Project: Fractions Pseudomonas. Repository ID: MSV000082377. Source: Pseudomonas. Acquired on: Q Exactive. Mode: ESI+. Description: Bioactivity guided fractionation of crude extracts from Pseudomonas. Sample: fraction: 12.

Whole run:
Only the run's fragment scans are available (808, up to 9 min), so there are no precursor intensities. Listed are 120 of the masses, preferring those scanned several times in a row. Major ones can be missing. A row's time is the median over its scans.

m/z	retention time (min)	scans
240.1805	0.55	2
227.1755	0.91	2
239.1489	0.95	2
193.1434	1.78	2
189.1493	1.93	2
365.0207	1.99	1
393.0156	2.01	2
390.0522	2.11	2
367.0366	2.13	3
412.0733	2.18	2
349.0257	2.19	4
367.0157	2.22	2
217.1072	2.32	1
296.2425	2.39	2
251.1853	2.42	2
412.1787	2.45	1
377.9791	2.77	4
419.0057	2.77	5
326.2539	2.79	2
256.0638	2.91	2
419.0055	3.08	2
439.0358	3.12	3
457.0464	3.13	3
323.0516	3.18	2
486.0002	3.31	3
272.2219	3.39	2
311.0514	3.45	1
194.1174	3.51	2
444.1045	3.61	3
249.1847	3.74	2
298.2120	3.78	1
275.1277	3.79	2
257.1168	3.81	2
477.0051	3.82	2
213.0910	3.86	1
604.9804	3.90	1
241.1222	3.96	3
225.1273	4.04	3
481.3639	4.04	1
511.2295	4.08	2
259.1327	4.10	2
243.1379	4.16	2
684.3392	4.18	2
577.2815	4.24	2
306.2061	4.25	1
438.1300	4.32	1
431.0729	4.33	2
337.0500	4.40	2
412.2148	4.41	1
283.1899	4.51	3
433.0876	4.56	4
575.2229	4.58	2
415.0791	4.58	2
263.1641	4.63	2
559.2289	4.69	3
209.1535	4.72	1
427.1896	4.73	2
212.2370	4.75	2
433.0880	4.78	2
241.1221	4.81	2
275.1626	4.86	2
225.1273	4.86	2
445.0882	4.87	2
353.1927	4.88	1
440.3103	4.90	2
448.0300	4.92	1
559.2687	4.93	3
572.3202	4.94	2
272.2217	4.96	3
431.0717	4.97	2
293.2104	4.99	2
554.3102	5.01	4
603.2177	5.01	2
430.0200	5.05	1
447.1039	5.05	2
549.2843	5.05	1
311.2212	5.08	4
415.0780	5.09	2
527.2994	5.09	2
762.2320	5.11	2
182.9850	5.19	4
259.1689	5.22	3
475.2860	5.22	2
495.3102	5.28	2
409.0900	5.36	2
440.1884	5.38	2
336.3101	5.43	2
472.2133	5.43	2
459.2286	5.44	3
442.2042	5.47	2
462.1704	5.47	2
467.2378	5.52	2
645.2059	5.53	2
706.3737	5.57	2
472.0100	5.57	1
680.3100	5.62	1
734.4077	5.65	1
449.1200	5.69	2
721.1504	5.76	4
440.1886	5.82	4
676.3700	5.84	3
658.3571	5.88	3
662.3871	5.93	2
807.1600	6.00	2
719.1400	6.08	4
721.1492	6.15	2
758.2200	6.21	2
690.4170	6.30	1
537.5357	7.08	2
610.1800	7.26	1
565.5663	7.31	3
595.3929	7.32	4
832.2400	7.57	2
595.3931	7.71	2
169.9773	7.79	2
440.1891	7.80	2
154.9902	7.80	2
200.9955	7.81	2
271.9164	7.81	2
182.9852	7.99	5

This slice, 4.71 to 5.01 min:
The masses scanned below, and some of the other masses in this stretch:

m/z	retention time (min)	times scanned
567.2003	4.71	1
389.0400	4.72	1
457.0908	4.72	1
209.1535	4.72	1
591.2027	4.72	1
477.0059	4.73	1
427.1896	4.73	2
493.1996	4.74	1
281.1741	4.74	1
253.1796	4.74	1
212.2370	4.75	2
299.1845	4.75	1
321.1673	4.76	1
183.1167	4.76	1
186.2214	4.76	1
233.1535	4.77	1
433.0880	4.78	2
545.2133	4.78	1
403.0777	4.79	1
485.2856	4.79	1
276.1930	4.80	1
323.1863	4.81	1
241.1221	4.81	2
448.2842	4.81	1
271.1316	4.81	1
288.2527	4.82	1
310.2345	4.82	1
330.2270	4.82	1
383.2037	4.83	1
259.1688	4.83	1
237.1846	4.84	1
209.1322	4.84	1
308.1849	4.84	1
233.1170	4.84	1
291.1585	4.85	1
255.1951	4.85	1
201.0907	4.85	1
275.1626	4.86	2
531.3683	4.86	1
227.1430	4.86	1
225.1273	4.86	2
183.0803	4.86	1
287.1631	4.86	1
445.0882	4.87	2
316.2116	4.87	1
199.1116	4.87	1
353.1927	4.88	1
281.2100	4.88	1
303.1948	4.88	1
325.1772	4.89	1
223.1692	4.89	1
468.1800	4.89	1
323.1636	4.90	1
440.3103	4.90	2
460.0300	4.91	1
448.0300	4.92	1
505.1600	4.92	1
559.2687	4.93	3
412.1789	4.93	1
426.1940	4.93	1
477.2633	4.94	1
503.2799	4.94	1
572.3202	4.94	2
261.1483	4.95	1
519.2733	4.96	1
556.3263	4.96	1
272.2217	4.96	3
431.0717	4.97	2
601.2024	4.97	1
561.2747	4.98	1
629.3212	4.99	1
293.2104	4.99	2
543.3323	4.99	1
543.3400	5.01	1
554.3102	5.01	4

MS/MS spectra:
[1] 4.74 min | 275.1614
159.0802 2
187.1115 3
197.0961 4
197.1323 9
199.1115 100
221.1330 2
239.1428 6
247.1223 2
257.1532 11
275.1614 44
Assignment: Tentative composition C15H24NaO3+.

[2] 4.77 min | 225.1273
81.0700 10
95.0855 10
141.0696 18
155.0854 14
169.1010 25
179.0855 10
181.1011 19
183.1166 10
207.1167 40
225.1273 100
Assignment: Ion formula C16H17O+; adduct and structure open. (p = 1.00).
Peaks:
81.0700 = C6H9+
95.0855 = C7H11+
141.0696 = C11H9+ (loss of C5H8O)
155.0854 = C12H11+ (loss of C4H6O)
169.1010 = C13H13+ (loss of C3H4O)
179.0855 = C14H11+ (loss of C2H6O)
181.1011 = C14H13+ (loss of C2H4O)
183.1166 = C14H15+ (loss of C2H2O)
207.1167 = C16H15+ (loss of H2O)
225.1273 = precursor

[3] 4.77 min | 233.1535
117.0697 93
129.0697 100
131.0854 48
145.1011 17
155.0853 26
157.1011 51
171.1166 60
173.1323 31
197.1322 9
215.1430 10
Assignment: Ion formula C15H21O2+; adduct and structure open. (p = 1.00).
Peaks:
117.0697 = C9H9+
129.0697 = C10H9+
131.0854 = C10H11+
145.1011 = C11H13+ (loss of C4H8O2)
155.0853 = C12H11+
157.1011 = C12H13+ (loss of C3H8O2)
171.1166 = C13H15+ (loss of C2H6O2)
173.1323 = C13H17+ (loss of C2H4O2)
197.1322 = C15H17+ (loss of 2 H2O)
215.1430 = C15H19O+ (loss of H2O)

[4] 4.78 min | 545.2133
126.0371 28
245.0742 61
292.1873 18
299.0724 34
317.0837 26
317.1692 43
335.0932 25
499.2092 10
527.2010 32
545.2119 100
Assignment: Losses from the precursor: H2O to 527.2010, CH2O2 to 499.2092. Candidate ion formulas, none certain: C28H37N2O5S2+, score 0.37.

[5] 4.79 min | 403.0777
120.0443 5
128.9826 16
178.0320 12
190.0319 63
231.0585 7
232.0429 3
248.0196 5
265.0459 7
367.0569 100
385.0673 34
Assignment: Losses from the precursor: H2O to 385.0673, 2 H2O to 367.0569. Candidate ion formulas, none certain: C19H19N2O4S2+, score 0.57. Top candidate: [M+H]+ of C19H18N2O4S2. Under C19H19N2O4S2+: assigned product ions: 385.0673 C19H17N2O3S2+, 367.0569 C19H15N2O2S2+, 265.0459 C12H13N2OS2+, 248.0196 C12H10NOS2+, 231.0585 C12H11N2OS+, 190.0319 C10H8NOS+, 178.0320 C9H8NOS+, 128.9826 C5H5S2+, 120.0443 C7H6NO+.

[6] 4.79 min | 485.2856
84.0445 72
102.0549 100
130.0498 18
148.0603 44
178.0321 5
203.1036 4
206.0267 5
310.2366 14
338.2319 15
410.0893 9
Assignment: Likely formula C24H40N2O8 ([M+H]+, ion C24H41N2O8+). (p = 0.98). Likely class: Carboxylic acids and derivatives.
Peaks:
84.0445 = C4H6NO+
102.0549 = C4H8NO2+
130.0498 = C5H8NO3+
148.0603 = C5H10NO4+
310.2366 = C18H32NO3+
338.2319 = C19H32NO4+
Possible structures for C24H40N2O8 [M+H]+ (probability):
CCCCC=CCCCCCCCC(=O)NC(CCC(=O)O)C(=O)NC(CCC(=O)O)C(=O)O (in silico) 10%
CCCCCC=CCCCCCCCC(=O)NC(CC(=O)O)C(=O)NC(CCC(=O)O)C(=O)O (in silico) 3%
other 87%

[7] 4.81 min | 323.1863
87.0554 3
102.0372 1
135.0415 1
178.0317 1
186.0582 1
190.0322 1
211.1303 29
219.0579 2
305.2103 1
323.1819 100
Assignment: Low-mass fragments fit 87.0554 C3H7N2O+. Candidate ion formulas, none certain: C11H27N6O3S+, score 0.11.

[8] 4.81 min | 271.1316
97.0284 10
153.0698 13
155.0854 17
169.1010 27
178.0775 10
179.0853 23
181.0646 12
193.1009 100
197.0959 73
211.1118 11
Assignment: Ion formula C17H19O3+; adduct and structure open. (p = 1.00).
Peaks:
97.0284 = C5H5O2+
153.0698 = C12H9+
155.0854 = C12H11+
169.1010 = C13H13+
178.0775 = C14H10+•
179.0853 = C14H11+ (loss of C3H8O3)
181.0646 = C13H9O+ (loss of C4H10O2)
193.1009 = C15H13+ (loss of C2H6O3)
197.0959 = C14H13O+ (loss of C3H6O2)
211.1118 = C15H15O+ (loss of C2H4O2)

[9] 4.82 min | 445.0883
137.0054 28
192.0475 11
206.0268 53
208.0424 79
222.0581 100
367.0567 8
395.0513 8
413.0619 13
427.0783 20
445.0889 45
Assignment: Tentative composition C21H21N2O5S2+. (p = 0.84).
Peaks:
137.0054 = C7H5OS+
192.0475 = C10H10NOS+
206.0268 = C10H8NO2S+
208.0424 = C10H10NO2S+
222.0581 = C11H12NO2S+
367.0567 = C19H15N2O2S2+ (loss of C2H6O3)
395.0513 = C20H15N2O3S2+
413.0619 = C20H17N2O4S2+ (loss of CH4O)
427.0783 = C21H19N2O4S2+ (loss of H2O)
445.0889 = precursor

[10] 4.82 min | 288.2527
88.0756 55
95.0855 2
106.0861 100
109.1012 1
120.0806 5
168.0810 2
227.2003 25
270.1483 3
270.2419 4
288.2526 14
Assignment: Lauryl diethanolamide, CCCCCCCCCCCC(=O)N(CCO)CCO or a close isomer (C16H33NO3, [M+H]+). (p = 0.99).
Peaks:
88.0756 = C4H10NO+
106.0861 = C4H12NO2+
120.0806 = C8H10N+
227.2003 = C14H27O2+ (loss of C2H7NO)
288.2526 = precursor
Possible structures for C16H33NO3 [M+H]+ (probability):
Lauryl diethanolamide, CCCCCCCCCCCC(=O)N(CCO)CCO 16%
other 84%

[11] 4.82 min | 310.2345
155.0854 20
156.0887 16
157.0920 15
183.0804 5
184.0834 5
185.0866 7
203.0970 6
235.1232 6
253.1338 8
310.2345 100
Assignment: Comes out with scan 10, and the two masses fit one molecule, C16H33NO3, as [M+H]+ there and [M+Na]+ here. The ion is then C16H33NNaO3+.

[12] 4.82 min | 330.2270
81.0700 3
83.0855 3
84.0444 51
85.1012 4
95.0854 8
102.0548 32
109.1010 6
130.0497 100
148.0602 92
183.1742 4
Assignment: Level 2: glutamate dodecanoic acid | C17H31NO5 | [M+H]+ | CCCCCCCCCCCC(=O)NC(CCC(=O)O)C(=O)O Branching and double-bond position are not determined by this spectrum.
Peaks:
81.0700 = C6H9+
83.0855 = C6H11+
84.0444 = C4H6NO+
85.1012 = C6H13+
95.0854 = C7H11+
102.0548 = C4H8NO2+
109.1010 = C8H13+
130.0497 = C5H8NO3+
148.0602 = C5H10NO4+
183.1742 = C12H23O+

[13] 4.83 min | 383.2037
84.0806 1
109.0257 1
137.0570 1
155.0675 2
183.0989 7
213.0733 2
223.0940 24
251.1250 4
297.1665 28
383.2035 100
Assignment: Likely formula C18H32O7 ([M+Na]+, ion C18H32NaO7+). (p = 0.95).
Peaks:
155.0675 = C6H12NaO3+
183.0989 = C8H16NaO3+
213.0733 = C8H14NaO5+
223.0940 = C10H16NaO4+
251.1250 = C12H20NaO4+
297.1665 = C14H26NaO5+ (loss of C4H6O2)
383.2035 = precursor

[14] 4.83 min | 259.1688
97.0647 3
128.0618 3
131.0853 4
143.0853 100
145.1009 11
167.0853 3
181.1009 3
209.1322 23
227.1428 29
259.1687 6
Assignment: Ion formula C17H23O2+; adduct and structure open. (p = 1.00).
Peaks:
131.0853 = C10H11+
143.0853 = C11H11+
145.1009 = C11H13+
209.1322 = C16H17+
227.1428 = C16H19O+ (loss of CH4O)
259.1687 = precursor

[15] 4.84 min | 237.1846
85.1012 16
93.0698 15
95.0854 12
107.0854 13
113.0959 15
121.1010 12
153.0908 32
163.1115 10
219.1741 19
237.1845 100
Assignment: Ion formula C15H25O2+; adduct and structure open. (p = 1.00).
Peaks:
85.1012 = C6H13+
93.0698 = C7H9+
95.0854 = C7H11+
107.0854 = C8H11+
113.0959 = C7H13O+
121.1010 = C9H13+
153.0908 = C9H13O2+ (loss of C6H12)
163.1115 = C11H15O+ (loss of C4H10O)
219.1741 = C15H23O+ (loss of H2O)
237.1845 = precursor

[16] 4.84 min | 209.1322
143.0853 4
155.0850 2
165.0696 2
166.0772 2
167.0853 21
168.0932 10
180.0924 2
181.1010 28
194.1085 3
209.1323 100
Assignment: Ion formula C16H17+; adduct and structure open. (p = 0.99).
Peaks:
143.0853 = C11H11+ (loss of C5H6)
155.0850 = C12H11+ (loss of C4H6)
165.0696 = C13H9+ (loss of C3H8)
167.0853 = C13H11+ (loss of C3H6)
168.0932 = C13H12+•
181.1010 = C14H13+ (loss of C2H4)
194.1085 = C15H14+•
209.1323 = precursor

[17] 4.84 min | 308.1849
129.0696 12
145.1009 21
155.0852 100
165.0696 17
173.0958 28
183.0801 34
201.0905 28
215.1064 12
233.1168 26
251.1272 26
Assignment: Likely formula C17H22O4 ([M+NH4]+, ion C17H26NO4+). (p = 0.79).
Peaks:
129.0696 = C10H9+
145.1009 = C11H13+
155.0852 = C12H11+
165.0696 = C13H9+
173.0958 = C12H13O+
215.1064 = C14H15O2+
233.1168 = C14H17O3+ (loss of C3H9NO)
251.1272 = C14H19O4+ (loss of C3H7N)

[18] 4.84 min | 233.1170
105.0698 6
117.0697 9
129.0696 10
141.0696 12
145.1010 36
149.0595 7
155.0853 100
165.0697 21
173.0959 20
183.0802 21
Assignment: Ion formula C14H17O3+; adduct and structure open. (p = 1.00).
Peaks:
105.0698 = C8H9+
117.0697 = C9H9+
129.0696 = C10H9+
141.0696 = C11H9+ (loss of C3H8O3)
145.1010 = C11H13+ (loss of C3H4O3)
149.0595 = C9H9O2+ (loss of C5H8O)
155.0853 = C12H11+ (loss of C2H6O3)
165.0697 = C13H9+
173.0959 = C12H13O+ (loss of C2H4O2)
183.0802 = C13H11O+

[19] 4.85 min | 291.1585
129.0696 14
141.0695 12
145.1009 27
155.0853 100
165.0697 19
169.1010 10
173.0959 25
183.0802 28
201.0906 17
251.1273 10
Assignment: Comes out with scan 17, and the two masses fit one molecule, C17H22O4, as [M+NH4]+ there and [M+H]+ here. That would make the ion C17H23O4+.
Peaks:
129.0696 = C10H9+
141.0695 = C11H9+
145.1009 = C11H13+
155.0853 = C12H11+
169.1010 = C13H13+
173.0959 = C12H13O+
201.0906 = C13H13O2+ (loss of C4H10O2)
251.1273 = C14H19O4+ (loss of C3H4)

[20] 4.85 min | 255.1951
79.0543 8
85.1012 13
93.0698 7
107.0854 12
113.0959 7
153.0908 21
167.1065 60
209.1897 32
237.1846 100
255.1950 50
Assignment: Likely formula C15H26O3 ([M+H]+, ion C15H27O3+). (p = 0.89).
Peaks:
79.0543 = C6H7+
85.1012 = C6H13+
93.0698 = C7H9+
107.0854 = C8H11+
113.0959 = C7H13O+
153.0908 = C9H13O2+
167.1065 = C10H15O2+ (loss of C5H12O)
209.1897 = C14H25O+ (loss of CH2O2)
237.1846 = C15H25O2+ (loss of H2O)
255.1950 = precursor

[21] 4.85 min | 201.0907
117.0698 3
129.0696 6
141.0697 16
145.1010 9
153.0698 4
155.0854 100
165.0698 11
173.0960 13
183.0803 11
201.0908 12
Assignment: Ion formula C13H13O2+; adduct and structure open. (p = 1.00).
Peaks:
129.0696 = C10H9+ (loss of C3H4O2)
141.0697 = C11H9+ (loss of C2H4O2)
145.1010 = C11H13+ (loss of C2O2)
155.0854 = C12H11+ (loss of CH2O2)
165.0698 = C13H9+ (loss of 2 H2O)
173.0960 = C12H13O+ (loss of CO)
183.0803 = C13H11O+ (loss of H2O)
201.0908 = precursor

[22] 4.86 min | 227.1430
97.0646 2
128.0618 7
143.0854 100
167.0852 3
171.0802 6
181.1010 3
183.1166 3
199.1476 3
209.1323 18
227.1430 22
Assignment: Ion formula C16H19O+; adduct and structure open. (p = 1.00).
Peaks:
143.0854 = C11H11+ (loss of C5H8O)
171.0802 = C12H11O+ (loss of C4H8)
209.1323 = C16H17+ (loss of H2O)
227.1430 = precursor

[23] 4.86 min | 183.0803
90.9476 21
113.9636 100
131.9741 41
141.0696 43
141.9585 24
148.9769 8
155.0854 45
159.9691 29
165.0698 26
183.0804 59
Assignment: Ion formula C13H11O+; adduct and structure open.

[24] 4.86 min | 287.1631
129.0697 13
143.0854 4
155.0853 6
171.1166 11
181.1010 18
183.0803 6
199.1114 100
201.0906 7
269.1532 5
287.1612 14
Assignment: Tentative composition C18H23O3+. (p = 0.83).
Peaks:
129.0697 = C10H9+
143.0854 = C11H11+
155.0853 = C12H11+
171.1166 = C13H15+
181.1010 = C14H13+
183.0803 = C13H11O+
199.1114 = C14H15O+ (loss of C4H8O2)
201.0906 = C13H13O2+ (loss of C5H10O)
269.1532 = C18H21O2+ (loss of H2O)
287.1612 = precursor

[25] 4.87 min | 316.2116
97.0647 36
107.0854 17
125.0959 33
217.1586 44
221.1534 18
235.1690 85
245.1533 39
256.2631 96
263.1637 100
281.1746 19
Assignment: Likely formula C16H26O5 ([M+NH4]+, ion C16H30NO5+). (p = 0.99).
Peaks:
97.0647 = C6H9O+
107.0854 = C8H11+
125.0959 = C8H13O+
217.1586 = C15H21O+
221.1534 = C14H21O2+
235.1690 = C15H23O2+
245.1533 = C16H21O2+
263.1637 = C16H23O3+ (loss of 2 H2O + NH3)
281.1746 = C16H25O4+ (loss of H2O + NH3)

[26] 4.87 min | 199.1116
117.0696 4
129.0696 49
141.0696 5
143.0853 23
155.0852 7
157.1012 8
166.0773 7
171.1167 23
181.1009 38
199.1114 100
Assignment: Ion formula C14H15O+; adduct and structure open. (p = 1.00).
Peaks:
117.0696 = C9H9+ (loss of C5H6O)
129.0696 = C10H9+ (loss of C4H6O)
141.0696 = C11H9+ (loss of C3H6O)
143.0853 = C11H11+ (loss of C3H4O)
155.0852 = C12H11+ (loss of C2H4O)
157.1012 = C12H13+ (loss of C2H2O)
166.0773 = C13H10+•
171.1167 = C13H15+ (loss of CO)
181.1009 = C14H13+ (loss of H2O)
199.1114 = precursor

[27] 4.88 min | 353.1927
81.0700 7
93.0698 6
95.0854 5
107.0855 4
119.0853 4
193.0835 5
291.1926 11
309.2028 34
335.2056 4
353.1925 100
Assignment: Tentative composition C17H30NaO6+. (p = 0.60).
Peaks:
81.0700 = C6H9+
93.0698 = C7H9+
95.0854 = C7H11+
107.0855 = C8H11+
119.0853 = C9H11+
193.0835 = C9H14NaO3+
291.1926 = C16H28NaO3+ (loss of CH2O3)
309.2028 = C16H30NaO4+ (loss of CO2)
353.1925 = precursor

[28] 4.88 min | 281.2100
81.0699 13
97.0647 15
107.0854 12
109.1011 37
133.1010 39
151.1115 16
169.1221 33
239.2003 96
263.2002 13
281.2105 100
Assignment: Ion formula C17H29O3+; adduct and structure open. (p = 0.99).
Peaks:
81.0699 = C6H9+
97.0647 = C6H9O+
107.0854 = C8H11+
109.1011 = C8H13+
133.1010 = C10H13+
151.1115 = C10H15O+
169.1221 = C10H17O2+
239.2003 = C15H27O2+ (loss of C2H2O)
263.2002 = C17H27O2+ (loss of H2O)
281.2105 = precursor

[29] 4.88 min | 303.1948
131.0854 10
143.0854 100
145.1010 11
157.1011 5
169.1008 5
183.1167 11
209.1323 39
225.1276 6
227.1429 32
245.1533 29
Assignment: Ion formula C19H27O3+; adduct and structure open. (p = 0.99).
Peaks:
131.0854 = C10H11+
143.0854 = C11H11+
145.1010 = C11H13+
157.1011 = C12H13+
169.1008 = C13H13+
183.1167 = C14H15+
209.1323 = C16H17+
225.1276 = C16H17O+
227.1429 = C16H19O+ (loss of C3H8O2)
245.1533 = C16H21O2+ (loss of C3H6O)

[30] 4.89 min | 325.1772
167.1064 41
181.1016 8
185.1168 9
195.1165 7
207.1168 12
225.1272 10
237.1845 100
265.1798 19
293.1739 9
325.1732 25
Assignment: Tentative composition C19H26NaO3+. (p = 0.69).
Peaks:
167.1064 = C10H15O2+
181.1016 = C14H13+
185.1168 = C10H17O3+
195.1165 = C15H15+
207.1168 = C16H15+
225.1272 = C16H17O+
237.1845 = C15H25O2+ (loss of C4HNaO)
265.1798 = C16H25O3+ (loss of C3HNa)
Possible structures for C19H26O3 [M+Na]+ (probability):
formestane, CC12CCC3C(CCC4=C(O)C(=O)CCC43C)C1CCC2=O 34%
other 66%

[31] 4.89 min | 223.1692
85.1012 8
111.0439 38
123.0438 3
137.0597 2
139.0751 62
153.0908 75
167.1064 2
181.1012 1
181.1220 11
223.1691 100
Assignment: Likely formula C14H22O2 ([M+H]+, ion C14H23O2+). (p = 0.79).
Peaks:
85.1012 = C6H13+
111.0439 = C6H7O2+
139.0751 = C8H11O2+ (loss of C6H12)
153.0908 = C9H13O2+ (loss of C5H10)
181.1220 = C11H17O2+ (loss of C3H6)
223.1691 = precursor

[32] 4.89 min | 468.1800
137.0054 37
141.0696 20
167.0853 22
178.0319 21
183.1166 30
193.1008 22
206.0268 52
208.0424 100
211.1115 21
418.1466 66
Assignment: Low-mass fragments fit 141.0696 C11H9+.

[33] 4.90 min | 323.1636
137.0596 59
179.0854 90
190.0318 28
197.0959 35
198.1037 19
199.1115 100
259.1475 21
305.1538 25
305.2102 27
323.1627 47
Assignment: Tentative composition C21H23O3+. (p = 0.89).
Peaks:
137.0596 = C8H9O2+
179.0854 = C14H11+
197.0959 = C14H13O+
198.1037 = C14H14O+•
199.1115 = C14H15O+
259.1475 = C20H19+ (loss of CH2O2 + H2O)
305.1538 = C21H21O2+ (loss of H2O)
323.1627 = precursor

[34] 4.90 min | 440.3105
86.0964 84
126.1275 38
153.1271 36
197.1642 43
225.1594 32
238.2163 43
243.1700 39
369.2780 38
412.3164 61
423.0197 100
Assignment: Tentative composition C23H42N3O5+. A better scan would help confirm this. (p = 0.52).
Peaks:
86.0964 = C5H12N+
126.1275 = C8H16N+
153.1271 = C10H17O+
197.1642 = C11H21N2O+
225.1594 = C12H21N2O2+
238.2163 = C15H28NO+
243.1700 = C12H23N2O3+
369.2780 = C23H35N3O+•
412.3164 = C22H42N3O4+ (loss of CO)
Possible structures for C23H41N3O5 [M+H]+ (probability):
Beauveriolide VI, CCCCC(C)C1CC(=O)NC(C(C)C)C(=O)NC(C)C(=O)NC(CC(C)C)C(=O)O1 6%
Beauveriolide V, CCCCC(C)C1CC(=O)NC(C(C)C)C(=O)NC(C)C(=O)NC(C(C)CC)C(=O)O1 4%
other 90%

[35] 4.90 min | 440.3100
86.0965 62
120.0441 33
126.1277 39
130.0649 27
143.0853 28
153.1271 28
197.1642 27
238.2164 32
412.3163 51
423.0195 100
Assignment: Losses from the precursor: CO to 412.3163. Low-mass fragments fit 143.0853 C11H11+, 130.0649 C9H8N+, 126.1277 C8H16N+, 86.0965 C5H12N+. Possible markers: 130.0649 (indole methylene), 86.0965 (leucine or isoleucine immonium).

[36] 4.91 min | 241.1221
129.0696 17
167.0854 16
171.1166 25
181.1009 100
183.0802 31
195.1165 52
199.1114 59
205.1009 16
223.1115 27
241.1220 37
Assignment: Ion formula C16H17O2+; adduct and structure open. (p = 1.00).
Peaks:
129.0696 = C10H9+
167.0854 = C13H11+ (loss of C3H6O2)
171.1166 = C13H15+ (loss of C3H2O2)
181.1009 = C14H13+ (loss of C2H4O2)
183.0802 = C13H11O+ (loss of C3H6O)
195.1165 = C15H15+ (loss of CH2O2)
199.1114 = C14H15O+ (loss of C2H2O)
205.1009 = C16H13+ (loss of 2 H2O)
223.1115 = C16H15O+ (loss of H2O)
241.1220 = precursor

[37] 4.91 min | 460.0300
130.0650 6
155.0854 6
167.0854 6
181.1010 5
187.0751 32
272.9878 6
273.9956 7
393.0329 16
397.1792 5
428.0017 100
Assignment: Low-mass fragments fit 155.0854 C12H11+, 130.0650 C9H8N+.

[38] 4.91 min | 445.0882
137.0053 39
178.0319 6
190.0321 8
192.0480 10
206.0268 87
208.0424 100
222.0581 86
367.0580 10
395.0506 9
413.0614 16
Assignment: Tentative composition C21H21N2O5S2+. (p = 0.84).
Peaks:
137.0053 = C7H5OS+
178.0319 = C9H8NOS+
190.0321 = C10H8NOS+
192.0480 = C10H10NOS+
206.0268 = C10H8NO2S+
208.0424 = C10H10NO2S+
222.0581 = C11H12NO2S+
367.0580 = C19H15N2O2S2+ (loss of C2H6O3)
395.0506 = C20H15N2O3S2+
413.0614 = C20H17N2O4S2+ (loss of CH4O)

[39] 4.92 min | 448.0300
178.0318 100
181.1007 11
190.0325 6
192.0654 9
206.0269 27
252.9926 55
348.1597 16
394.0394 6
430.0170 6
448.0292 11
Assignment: Unassigned.

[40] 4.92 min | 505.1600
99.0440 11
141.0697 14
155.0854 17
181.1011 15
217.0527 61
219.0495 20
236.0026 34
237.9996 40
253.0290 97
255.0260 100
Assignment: Low-mass fragments fit 155.0854 C12H11+, 141.0697 C11H9+, 99.0440 C5H7O2+. Candidate ion formulas, none certain: C20H30N2O11P+, score 0.10.

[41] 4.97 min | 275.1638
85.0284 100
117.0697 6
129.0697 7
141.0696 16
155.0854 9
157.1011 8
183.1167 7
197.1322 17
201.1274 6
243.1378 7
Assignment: Likely formula C17H22O3 ([M+H]+, ion C17H23O3+). (p = 0.75).
Peaks:
85.0284 = C4H5O2+
117.0697 = C9H9+
129.0697 = C10H9+
141.0696 = C11H9+
155.0854 = C12H11+
157.1011 = C12H13+
183.1167 = C14H15+ (loss of C3H8O3)
197.1322 = C15H17+ (loss of C2H6O3)
201.1274 = C14H17O+ (loss of C3H6O2)
243.1378 = C16H19O2+ (loss of CH4O)
Possible structures for C17H22O3 [M+H]+ (probability):
Lahorenoic acid B, COC(=O)CCCCCc1ccccc1C=CC(C)=O 36%
other 64%

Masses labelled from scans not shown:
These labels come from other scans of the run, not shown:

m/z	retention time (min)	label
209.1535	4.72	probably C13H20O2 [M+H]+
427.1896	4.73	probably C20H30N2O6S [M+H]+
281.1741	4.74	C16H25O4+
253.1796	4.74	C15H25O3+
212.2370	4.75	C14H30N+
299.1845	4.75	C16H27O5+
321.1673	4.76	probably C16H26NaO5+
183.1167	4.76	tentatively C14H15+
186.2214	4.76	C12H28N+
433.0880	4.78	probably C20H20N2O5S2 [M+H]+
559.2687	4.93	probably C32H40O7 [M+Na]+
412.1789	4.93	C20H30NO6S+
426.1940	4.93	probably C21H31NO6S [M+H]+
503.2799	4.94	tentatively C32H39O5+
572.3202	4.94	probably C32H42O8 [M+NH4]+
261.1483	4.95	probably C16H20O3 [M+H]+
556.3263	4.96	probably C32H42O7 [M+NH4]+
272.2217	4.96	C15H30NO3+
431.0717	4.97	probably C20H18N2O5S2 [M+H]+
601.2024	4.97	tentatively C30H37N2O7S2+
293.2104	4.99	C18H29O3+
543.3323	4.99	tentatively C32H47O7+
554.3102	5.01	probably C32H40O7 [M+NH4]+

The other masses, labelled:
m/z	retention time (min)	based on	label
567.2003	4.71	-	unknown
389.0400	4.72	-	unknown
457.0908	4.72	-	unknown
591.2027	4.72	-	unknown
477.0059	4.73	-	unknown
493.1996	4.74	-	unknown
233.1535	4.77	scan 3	C15H21O2+
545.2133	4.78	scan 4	unknown
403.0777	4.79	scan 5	unknown
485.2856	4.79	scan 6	probably C24H40N2O8 [M+H]+
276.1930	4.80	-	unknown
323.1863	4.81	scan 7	unknown
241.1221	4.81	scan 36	C16H17O2+
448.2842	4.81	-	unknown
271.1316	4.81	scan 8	C17H19O3+
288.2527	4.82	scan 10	Lauryl diethanolamide or an isomer, C16H33NO3 [M+H]+, usually a lab contaminant
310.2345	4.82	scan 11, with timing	probably [M+Na]+ of the molecule that gives 288.2527 (Lauryl diethanolamide or an isomer), usually a lab contaminant
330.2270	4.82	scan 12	putatively glutamate dodecanoic acid or an isomer, C17H31NO5 [M+H]+
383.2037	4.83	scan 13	probably C18H32O7 [M+Na]+
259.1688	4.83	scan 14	C17H23O2+
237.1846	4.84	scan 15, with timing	probably [M+H-H2O]+ of the molecule that gives 255.1951 (C15H26O3)
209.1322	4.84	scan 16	C16H17+
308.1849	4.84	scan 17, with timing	probably [M+NH4]+ of the molecule that gives 291.1585 (C17H22O4)
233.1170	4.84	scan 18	C14H17O3+
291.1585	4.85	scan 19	probably C17H22O4 [M+H]+
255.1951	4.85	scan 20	probably C15H26O3 [M+H]+
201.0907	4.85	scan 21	C13H13O2+
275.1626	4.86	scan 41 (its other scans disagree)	probably C17H22O3 [M+H]+
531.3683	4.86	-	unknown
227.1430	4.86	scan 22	C16H19O+
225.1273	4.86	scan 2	C16H17O+
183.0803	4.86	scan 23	probably C13H11O+
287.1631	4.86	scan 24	tentatively C18H23O3+
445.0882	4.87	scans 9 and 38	tentatively C21H21N2O5S2+
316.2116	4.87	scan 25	probably C16H26O5 [M+NH4]+
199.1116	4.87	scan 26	C14H15O+
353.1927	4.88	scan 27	tentatively C17H30NaO6+
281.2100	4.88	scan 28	C17H29O3+
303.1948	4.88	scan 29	C19H27O3+
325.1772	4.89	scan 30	tentatively C19H26NaO3+
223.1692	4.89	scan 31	probably C14H22O2 [M+H]+
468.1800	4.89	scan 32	unknown
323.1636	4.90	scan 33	tentatively C21H23O3+
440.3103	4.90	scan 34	tentatively C23H42N3O5+
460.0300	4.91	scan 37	unknown
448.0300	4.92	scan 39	unknown
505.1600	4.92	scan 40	unknown
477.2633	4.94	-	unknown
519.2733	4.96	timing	probably [M+H-2H2O]+ of the molecule that gives 572.3202 (C32H42O8)
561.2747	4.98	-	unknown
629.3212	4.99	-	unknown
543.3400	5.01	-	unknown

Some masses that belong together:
- At 4.82 min, 2 masses probably come from one molecule, Lauryl diethanolamide or an isomer (C16H33NO3), usually a lab contaminant: 288.2527 [M+H]+ and 310.2345 [M+Na]+.
- At 4.85 min, 2 masses probably come from one molecule, C17H22O4: 291.1585 [M+H]+ and 308.1849 [M+NH4]+.
- At 4.85 min, 2 masses probably come from one molecule, C15H26O3: 255.1951 [M+H]+ and 237.1846 [M+H-H2O]+.
- At 4.94 min, 2 masses probably come from one molecule, C32H42O8: 572.3202 [M+NH4]+ and 519.2733 [M+H-2H2O]+.